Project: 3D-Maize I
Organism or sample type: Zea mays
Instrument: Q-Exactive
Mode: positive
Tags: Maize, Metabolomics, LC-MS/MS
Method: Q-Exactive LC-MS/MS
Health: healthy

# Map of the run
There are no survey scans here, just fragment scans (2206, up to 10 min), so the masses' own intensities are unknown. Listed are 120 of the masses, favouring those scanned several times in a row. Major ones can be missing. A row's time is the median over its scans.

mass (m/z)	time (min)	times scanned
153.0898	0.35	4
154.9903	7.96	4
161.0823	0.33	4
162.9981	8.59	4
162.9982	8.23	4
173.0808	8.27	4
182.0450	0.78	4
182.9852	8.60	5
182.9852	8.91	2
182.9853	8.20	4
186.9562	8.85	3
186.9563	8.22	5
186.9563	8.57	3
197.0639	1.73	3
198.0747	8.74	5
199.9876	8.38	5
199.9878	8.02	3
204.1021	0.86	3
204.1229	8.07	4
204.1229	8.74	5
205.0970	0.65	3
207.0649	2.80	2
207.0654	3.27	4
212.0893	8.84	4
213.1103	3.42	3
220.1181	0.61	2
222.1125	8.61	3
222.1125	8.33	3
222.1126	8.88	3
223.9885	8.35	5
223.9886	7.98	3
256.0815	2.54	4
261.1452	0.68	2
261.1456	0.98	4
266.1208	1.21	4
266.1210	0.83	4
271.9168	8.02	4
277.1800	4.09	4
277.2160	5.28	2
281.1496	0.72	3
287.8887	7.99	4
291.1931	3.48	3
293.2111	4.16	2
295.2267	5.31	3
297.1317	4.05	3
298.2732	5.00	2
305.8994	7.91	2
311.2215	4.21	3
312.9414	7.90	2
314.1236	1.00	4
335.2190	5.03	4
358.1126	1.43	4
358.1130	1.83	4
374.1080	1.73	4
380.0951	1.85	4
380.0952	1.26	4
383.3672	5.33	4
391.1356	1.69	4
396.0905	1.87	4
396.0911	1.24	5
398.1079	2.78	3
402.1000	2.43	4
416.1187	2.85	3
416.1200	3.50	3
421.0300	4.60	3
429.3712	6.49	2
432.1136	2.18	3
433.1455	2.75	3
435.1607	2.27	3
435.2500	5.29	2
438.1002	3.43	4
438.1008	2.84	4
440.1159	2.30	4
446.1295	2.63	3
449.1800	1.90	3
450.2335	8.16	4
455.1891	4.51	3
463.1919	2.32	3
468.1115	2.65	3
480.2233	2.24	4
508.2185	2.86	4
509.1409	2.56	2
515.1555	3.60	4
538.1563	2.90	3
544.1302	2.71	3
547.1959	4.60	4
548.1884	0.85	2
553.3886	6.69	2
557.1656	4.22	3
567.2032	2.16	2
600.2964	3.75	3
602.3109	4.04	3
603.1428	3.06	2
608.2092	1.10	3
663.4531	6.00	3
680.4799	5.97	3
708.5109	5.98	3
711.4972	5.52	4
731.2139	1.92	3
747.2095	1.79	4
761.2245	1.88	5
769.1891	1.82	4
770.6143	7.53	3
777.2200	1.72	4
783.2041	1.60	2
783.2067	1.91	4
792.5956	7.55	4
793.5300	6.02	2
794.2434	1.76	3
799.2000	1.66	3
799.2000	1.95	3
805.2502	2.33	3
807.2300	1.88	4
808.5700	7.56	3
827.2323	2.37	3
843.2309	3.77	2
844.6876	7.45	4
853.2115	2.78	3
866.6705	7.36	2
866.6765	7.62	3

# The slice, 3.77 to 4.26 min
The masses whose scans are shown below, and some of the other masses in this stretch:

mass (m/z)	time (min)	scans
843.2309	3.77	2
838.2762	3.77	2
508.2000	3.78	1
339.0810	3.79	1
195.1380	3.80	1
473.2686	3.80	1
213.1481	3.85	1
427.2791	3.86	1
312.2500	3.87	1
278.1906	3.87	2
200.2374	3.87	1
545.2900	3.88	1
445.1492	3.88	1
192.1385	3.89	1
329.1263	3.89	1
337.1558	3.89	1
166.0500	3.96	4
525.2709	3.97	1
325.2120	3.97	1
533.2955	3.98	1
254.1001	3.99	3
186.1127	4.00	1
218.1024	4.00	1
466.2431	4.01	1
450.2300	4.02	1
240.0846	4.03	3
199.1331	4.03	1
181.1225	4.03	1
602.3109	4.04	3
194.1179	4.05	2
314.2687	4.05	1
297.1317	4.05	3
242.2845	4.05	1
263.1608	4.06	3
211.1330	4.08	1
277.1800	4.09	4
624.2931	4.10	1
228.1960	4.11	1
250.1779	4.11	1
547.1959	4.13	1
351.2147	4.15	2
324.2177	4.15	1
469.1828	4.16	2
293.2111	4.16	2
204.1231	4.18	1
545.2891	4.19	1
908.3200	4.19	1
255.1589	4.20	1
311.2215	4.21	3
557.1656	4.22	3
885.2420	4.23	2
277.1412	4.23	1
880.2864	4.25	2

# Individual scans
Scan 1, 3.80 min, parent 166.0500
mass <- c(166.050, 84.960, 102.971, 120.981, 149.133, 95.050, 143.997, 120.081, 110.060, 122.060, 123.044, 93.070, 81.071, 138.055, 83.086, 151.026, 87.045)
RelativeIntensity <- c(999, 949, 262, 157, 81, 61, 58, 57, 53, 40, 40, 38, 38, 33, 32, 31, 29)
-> Probably not a sample metabolite as such: calcium adduct ion, CaC2H12N3O3+. Estimated probability 0.59.

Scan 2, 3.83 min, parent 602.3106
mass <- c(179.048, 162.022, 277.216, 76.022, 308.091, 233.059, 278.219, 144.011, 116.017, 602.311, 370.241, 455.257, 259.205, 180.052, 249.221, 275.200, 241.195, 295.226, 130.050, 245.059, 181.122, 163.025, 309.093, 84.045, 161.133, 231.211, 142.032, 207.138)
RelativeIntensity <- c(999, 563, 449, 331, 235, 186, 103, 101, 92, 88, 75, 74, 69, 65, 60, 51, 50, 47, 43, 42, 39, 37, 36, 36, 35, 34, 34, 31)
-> Tentative composition C28H48N3O9S+. Estimated probability 0.58.
Assigned peaks: 602.311 precursor; 245.059 C9H13N2O4S+; 241.195 C18H25+; 144.011 C5H6NO2S+; 130.050 C5H8NO3+; 116.017 C4H6NOS+; 76.022 C2H6NS+

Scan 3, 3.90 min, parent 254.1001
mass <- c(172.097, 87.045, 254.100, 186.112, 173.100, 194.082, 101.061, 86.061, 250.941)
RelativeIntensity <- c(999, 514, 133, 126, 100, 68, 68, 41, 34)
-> Tentatively 2-[acetyl(2-acetyloxyethyl)amino]ethyl acetate, CC(=O)OCCN(CCOC(C)=O)C(C)=O (C10H17NO5, [M+Na]+). Estimated probability 0.64. Likely class: Carboxylic acids and derivatives.
Candidates for C10H17NO5 [M+Na]+, with the chance of each: 2-[acetyl(2-acetyloxyethyl)amino]ethyl acetate, CC(=O)OCCN(CCOC(C)=O)C(C)=O 64%; other 36%
Assigned peaks: 254.100 precursor; 194.082 C10H12NO3+; 186.112 C9H16NO3+; 172.097 C8H14NO3+; 87.045 C4H7O2+; 86.061 C4H8NO+

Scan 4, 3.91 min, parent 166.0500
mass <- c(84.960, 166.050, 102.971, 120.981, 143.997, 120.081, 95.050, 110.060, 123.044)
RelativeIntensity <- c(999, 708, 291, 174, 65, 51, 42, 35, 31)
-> Probably not a sample metabolite as such: calcium adduct ion, CaC2H12N3O3+. Estimated probability 0.59.

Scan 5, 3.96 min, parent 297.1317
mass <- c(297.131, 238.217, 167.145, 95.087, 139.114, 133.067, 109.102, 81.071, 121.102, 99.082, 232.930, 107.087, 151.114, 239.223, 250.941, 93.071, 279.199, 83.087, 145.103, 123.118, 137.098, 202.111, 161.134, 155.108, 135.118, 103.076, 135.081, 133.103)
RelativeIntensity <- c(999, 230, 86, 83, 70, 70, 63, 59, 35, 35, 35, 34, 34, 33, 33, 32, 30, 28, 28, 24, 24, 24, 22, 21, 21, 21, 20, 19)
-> Small ions: 155.108 C9H15O2+, 135.118 C10H15+, 135.081 C9H11O+, 133.103 C10H13+, 121.102 C9H13+, 109.102 C8H13+, 107.087 C8H11+, 103.076 C5H11O2+, 93.071 C7H9+, 83.087 C6H11+. Formula: undetermined. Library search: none.

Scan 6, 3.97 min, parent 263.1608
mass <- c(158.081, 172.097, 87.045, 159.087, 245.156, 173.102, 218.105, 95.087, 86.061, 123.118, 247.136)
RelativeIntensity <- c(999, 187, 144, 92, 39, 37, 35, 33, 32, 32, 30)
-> Tentative composition C11H23N2O5+. Estimated probability 0.80.
Candidates, with the chance of each: NCCOCCOCCNC(=O)CCCC(=O)O as [M+H]+ 6%; 2-(butanoylamino)-5-ethoxy-5-oxopentanoic acid, CCCC(=O)NC(CCC(=O)OCC)C(=O)O as [M+NH4]+ 6%; other 88%
Assigned peaks: 172.097 C8H14NO3+; 158.081 C7H12NO3+; 87.045 C4H7O2+

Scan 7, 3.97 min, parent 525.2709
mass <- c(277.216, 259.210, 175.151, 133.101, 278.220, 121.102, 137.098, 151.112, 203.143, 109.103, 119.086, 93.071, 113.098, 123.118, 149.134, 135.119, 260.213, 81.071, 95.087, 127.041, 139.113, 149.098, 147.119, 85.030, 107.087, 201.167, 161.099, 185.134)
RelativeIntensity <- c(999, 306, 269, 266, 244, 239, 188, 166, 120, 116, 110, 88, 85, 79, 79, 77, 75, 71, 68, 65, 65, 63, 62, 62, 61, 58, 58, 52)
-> Tentative composition C27H41O10+. This scan alone may not settle the call. Estimated probability 0.86.
Assigned peaks: 277.216 C18H29O2+; 203.143 C14H19O+; 185.134 C14H17+; 151.112 C10H15O+; 139.113 C9H15O+; 133.101 C10H13+; 121.102 C9H13+; 119.086 C9H11+; 113.098 C7H13O+; 85.030 C4H5O2+

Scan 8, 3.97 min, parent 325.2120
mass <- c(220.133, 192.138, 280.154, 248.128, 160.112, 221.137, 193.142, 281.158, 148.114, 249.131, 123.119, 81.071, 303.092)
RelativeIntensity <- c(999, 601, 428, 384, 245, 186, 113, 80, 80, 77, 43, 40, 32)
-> Likely formula C17H25NO4 ([M+NH4]+, ion C17H29N2O4+). Estimated probability 0.72.
Candidates for C17H25NO4 [M+NH4]+, with the chance of each: COCC(=O)N(c1c(C)cccc1C)C(C)C(=O)OC(C)C 34%; other 66%
Assigned peaks: 280.154 C15H22NO4+; 248.128 C14H18NO3+; 220.133 C13H18NO2+; 192.138 C12H18NO+; 160.112 C11H14N+

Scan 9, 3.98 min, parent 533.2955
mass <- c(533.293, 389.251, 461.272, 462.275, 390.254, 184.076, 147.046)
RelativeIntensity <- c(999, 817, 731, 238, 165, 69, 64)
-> Tentative composition C24H46NaO11+. This scan alone may not settle the call. Estimated probability 0.70.
Assigned peaks: 533.293 precursor; 461.272 C21H42NaO9+; 389.251 C18H38NaO7+

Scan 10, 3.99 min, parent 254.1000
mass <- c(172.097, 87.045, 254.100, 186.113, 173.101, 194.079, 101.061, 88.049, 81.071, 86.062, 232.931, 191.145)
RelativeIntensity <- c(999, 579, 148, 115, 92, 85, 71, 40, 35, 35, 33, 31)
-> Tentatively 2-[acetyl(2-acetyloxyethyl)amino]ethyl acetate, CC(=O)OCCN(CCOC(C)=O)C(C)=O (C10H17NO5, [M+Na]+). Estimated probability 0.64.
Candidates for C10H17NO5 [M+Na]+, with the chance of each: 2-[acetyl(2-acetyloxyethyl)amino]ethyl acetate, CC(=O)OCCN(CCOC(C)=O)C(C)=O 64%; other 36%
Assigned peaks: 254.100 precursor; 194.079 C8H13NNaO3+; 186.113 C9H16NO3+; 172.097 C8H14NO3+; 87.045 C4H7O2+

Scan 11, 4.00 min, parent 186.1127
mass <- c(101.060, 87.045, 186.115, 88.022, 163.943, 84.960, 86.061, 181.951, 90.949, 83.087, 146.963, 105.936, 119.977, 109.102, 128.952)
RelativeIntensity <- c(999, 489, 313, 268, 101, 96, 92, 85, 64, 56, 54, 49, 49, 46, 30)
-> Tentative composition C9H16NO3+. Estimated probability 0.78.
Assigned peaks: 186.115 precursor; 109.102 C8H13+; 101.060 C5H9O2+; 87.045 C4H7O2+; 86.061 C4H8NO+; 83.087 C6H11+

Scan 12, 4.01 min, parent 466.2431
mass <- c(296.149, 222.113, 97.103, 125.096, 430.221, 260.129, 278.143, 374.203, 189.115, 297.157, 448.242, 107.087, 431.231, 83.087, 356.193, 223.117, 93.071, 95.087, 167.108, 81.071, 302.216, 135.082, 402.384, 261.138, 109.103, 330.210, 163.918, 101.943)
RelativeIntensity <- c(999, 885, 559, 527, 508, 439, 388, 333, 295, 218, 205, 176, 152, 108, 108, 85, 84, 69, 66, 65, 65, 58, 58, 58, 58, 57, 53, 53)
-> Small ions: 167.108 C10H15O2+, 107.087 C8H11+, 93.071 C7H9+, 83.087 C6H11+, 81.071 C6H9+. Formula: undetermined. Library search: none.

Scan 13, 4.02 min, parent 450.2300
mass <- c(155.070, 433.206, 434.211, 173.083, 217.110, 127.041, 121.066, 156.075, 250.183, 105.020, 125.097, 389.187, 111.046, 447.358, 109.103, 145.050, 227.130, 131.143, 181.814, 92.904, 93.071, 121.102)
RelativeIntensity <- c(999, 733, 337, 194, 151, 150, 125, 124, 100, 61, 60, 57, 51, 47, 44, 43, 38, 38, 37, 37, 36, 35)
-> Neutral losses: NH3 to 433.206. Small ions: 125.097 C8H13O+, 121.066 C8H9O+. Formula: undetermined. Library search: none.

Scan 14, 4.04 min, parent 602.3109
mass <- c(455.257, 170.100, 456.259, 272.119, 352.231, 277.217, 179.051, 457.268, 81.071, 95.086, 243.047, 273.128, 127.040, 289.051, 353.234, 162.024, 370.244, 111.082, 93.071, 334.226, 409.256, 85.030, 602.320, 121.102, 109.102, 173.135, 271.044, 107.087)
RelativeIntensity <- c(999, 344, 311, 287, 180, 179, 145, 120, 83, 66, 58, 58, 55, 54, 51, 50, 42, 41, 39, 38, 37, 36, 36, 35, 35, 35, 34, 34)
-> Tentative composition C28H48N3O9S+. The call may need more than this one scan. Estimated probability 0.51.
Assigned peaks: 602.320 precursor; 352.231 C20H34NO2S+; 277.217 C18H29O2+; 272.119 C18H14N3+; 179.051 C8H9N3S+•; 170.100 C9H16NS+; 127.040 C6H7O3+; 111.082 C7H11O+; 95.086 C7H11+; 81.071 C6H9+

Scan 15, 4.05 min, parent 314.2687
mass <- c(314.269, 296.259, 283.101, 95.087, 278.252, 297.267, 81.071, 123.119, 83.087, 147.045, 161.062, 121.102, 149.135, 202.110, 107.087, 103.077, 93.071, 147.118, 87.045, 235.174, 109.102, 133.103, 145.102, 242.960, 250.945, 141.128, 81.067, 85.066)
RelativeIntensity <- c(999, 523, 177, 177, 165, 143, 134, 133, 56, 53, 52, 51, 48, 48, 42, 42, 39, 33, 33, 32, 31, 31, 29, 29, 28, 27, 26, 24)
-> Likely formula C18H35NO3 ([M+H]+, ion C18H36NO3+).

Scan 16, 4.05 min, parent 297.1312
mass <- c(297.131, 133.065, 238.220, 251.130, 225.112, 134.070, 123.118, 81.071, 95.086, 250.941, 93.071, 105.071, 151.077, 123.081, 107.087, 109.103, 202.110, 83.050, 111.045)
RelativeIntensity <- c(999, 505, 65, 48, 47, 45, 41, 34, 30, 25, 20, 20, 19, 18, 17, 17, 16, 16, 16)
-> Small ions: 123.118 C9H15+, 95.086 C7H11+, 81.071 C6H9+. Formula: undetermined. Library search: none.

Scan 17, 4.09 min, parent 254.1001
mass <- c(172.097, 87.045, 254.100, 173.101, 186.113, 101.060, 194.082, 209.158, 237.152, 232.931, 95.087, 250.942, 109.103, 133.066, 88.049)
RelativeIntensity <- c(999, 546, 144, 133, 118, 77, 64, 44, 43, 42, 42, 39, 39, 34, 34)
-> Tentatively 2-[acetyl(2-acetyloxyethyl)amino]ethyl acetate, CC(=O)OCCN(CCOC(C)=O)C(C)=O (C10H17NO5, [M+Na]+). Estimated probability 0.63.
Candidates for C10H17NO5 [M+Na]+, with the chance of each: 2-[acetyl(2-acetyloxyethyl)amino]ethyl acetate, CC(=O)OCCN(CCOC(C)=O)C(C)=O 63%; other 37%
Assigned peaks: 254.100 precursor; 194.082 C10H12NO3+; 186.113 C9H16NO3+; 172.097 C8H14NO3+; 101.060 C5H9O2+; 95.087 C7H11+; 87.045 C4H7O2+

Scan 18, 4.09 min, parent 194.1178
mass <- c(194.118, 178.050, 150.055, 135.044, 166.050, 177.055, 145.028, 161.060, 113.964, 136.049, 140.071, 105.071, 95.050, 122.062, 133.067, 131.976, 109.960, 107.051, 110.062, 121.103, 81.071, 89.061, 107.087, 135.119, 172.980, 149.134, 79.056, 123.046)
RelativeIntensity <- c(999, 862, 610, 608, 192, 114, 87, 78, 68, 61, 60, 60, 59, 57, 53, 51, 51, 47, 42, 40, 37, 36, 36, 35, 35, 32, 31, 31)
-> Tentative composition C11H16NO2+. Possibly formed in the source.

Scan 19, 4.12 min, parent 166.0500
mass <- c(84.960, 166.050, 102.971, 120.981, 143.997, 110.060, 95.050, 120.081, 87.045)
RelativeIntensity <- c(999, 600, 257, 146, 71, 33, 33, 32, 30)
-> Probably not a sample metabolite as such: calcium adduct ion, CaC2H12N3O3+. Estimated probability 0.59.

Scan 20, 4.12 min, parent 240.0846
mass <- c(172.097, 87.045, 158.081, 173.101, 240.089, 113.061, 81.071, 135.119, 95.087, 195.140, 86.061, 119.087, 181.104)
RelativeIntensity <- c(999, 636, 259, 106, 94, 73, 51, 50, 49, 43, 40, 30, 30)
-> Likely formula C9H15NO5 ([M+Na]+, ion C9H15NNaO5+). This ion alone may not settle the call. Estimated probability 0.90.
Assigned peaks: 172.097 C8H14NO3+; 158.081 C7H12NO3+; 95.087 C7H11+; 87.045 C4H7O2+; 86.061 C4H8NO+

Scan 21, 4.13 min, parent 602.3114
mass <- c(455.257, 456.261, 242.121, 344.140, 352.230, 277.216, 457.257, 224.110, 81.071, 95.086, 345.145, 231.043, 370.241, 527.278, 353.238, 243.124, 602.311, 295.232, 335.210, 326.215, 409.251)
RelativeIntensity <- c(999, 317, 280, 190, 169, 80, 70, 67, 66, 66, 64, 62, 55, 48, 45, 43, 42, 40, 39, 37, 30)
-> Tentative composition C28H48N3O9S+. Estimated probability 0.82. Likely class: Carboxylic acids and derivatives. This ion alone may not settle the call.
Assigned peaks: 602.311 precursor; 527.278 C26H43N2O7S+; 353.238 C17H37O5S+; 352.230 C20H34NO2S+; 344.140 C12H26NO8S+; 242.121 C12H20NO2S+; 224.110 C12H18NOS+; 95.086 C7H11+; 81.071 C6H9+

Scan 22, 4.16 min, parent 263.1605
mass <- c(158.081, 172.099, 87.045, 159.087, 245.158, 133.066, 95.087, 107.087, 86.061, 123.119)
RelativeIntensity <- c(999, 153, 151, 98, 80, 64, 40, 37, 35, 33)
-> Tentative composition C11H23N2O5+. This scan alone may not settle the call. Estimated probability 0.78.
Assigned peaks: 172.099 C11H12N2+•; 158.081 C7H12NO3+; 133.066 C9H9O+; 87.045 C4H7O2+

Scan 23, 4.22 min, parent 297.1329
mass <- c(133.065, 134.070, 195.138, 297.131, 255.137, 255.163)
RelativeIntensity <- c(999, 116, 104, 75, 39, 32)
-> Likely formula C15H20O6 ([M+H]+, ion C15H21O6+). Estimated probability 0.76.
Assigned peaks: 297.131 precursor; 195.138 C12H19O2+; 133.065 C9H9O+

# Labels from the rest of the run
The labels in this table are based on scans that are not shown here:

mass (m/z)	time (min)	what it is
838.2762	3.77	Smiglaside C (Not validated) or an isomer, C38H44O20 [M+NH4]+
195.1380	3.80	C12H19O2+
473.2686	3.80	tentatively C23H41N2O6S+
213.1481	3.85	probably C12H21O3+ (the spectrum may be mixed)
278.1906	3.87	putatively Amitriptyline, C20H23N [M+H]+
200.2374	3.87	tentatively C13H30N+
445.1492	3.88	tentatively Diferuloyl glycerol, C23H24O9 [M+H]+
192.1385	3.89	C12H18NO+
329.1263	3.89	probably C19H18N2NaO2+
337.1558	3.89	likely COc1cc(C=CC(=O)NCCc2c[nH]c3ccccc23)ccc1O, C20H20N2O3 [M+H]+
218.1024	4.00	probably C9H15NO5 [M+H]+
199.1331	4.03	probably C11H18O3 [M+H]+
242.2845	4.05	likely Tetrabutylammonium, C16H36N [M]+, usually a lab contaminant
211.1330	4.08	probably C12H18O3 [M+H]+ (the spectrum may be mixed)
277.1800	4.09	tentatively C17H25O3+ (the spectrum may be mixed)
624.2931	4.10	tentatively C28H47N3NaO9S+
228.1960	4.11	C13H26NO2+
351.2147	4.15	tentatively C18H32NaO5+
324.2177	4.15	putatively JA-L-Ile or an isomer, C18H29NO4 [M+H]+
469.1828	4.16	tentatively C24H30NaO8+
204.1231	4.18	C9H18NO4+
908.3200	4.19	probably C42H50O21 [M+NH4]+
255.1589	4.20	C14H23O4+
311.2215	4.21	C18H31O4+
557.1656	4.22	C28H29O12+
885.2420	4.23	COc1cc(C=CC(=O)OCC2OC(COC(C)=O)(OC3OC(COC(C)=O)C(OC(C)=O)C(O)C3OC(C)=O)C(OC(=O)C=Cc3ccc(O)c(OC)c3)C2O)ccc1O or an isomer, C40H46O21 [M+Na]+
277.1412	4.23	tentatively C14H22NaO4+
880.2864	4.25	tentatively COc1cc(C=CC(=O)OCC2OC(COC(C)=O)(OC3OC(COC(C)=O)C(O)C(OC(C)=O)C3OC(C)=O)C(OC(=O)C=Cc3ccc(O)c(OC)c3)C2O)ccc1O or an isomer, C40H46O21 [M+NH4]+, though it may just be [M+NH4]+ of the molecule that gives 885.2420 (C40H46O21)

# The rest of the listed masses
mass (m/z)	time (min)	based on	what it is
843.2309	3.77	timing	probably [M+Na]+ of the molecule that gives 838.2762 (Smiglaside C (Not validated) or an isomer)
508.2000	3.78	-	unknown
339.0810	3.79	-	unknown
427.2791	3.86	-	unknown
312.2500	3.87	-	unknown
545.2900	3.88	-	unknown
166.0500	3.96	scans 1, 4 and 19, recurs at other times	probably a calcium adduct ion (perhaps background, or a peak's tail)
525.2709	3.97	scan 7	tentatively C27H41O10+
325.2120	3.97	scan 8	probably C17H25NO4 [M+NH4]+
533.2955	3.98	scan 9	tentatively C24H46NaO11+
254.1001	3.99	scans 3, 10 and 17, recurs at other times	tentatively 2-[acetyl(2-acetyloxyethyl)amino]ethyl acetate, C10H17NO5 [M+Na]+, usually a lab contaminant (perhaps background, or a peak's tail)
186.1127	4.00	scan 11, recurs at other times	tentatively C9H16NO3+ (perhaps background, or a peak's tail)
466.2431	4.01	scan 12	unknown
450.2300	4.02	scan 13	unknown
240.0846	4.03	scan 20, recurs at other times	probably C9H15NO5 [M+Na]+ (perhaps background, or a peak's tail)
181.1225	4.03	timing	probably [M+H-H2O]+ of the molecule that gives 199.1331 (C11H18O3)
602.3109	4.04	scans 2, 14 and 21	tentatively C28H48N3O9S+
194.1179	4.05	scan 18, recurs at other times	tentatively C11H16NO2+ (perhaps background, or a peak's tail)
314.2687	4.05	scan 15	probably C18H35NO3 [M+H]+
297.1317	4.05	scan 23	probably C15H20O6 [M+H]+
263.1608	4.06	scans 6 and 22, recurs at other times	tentatively C11H23N2O5+ (perhaps background, or a peak's tail)
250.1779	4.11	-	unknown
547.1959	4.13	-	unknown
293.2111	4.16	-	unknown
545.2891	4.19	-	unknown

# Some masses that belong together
- At 3.77 min, 2 masses probably come from one molecule, Smiglaside C (Not validated) or an isomer (C38H44O20): 838.2762 [M+NH4]+ and 843.2309 [M+Na]+.
- At 4.03 min, 2 masses probably come from one molecule, C11H18O3: 199.1331 [M+H]+ and 181.1225 [M+H-H2O]+.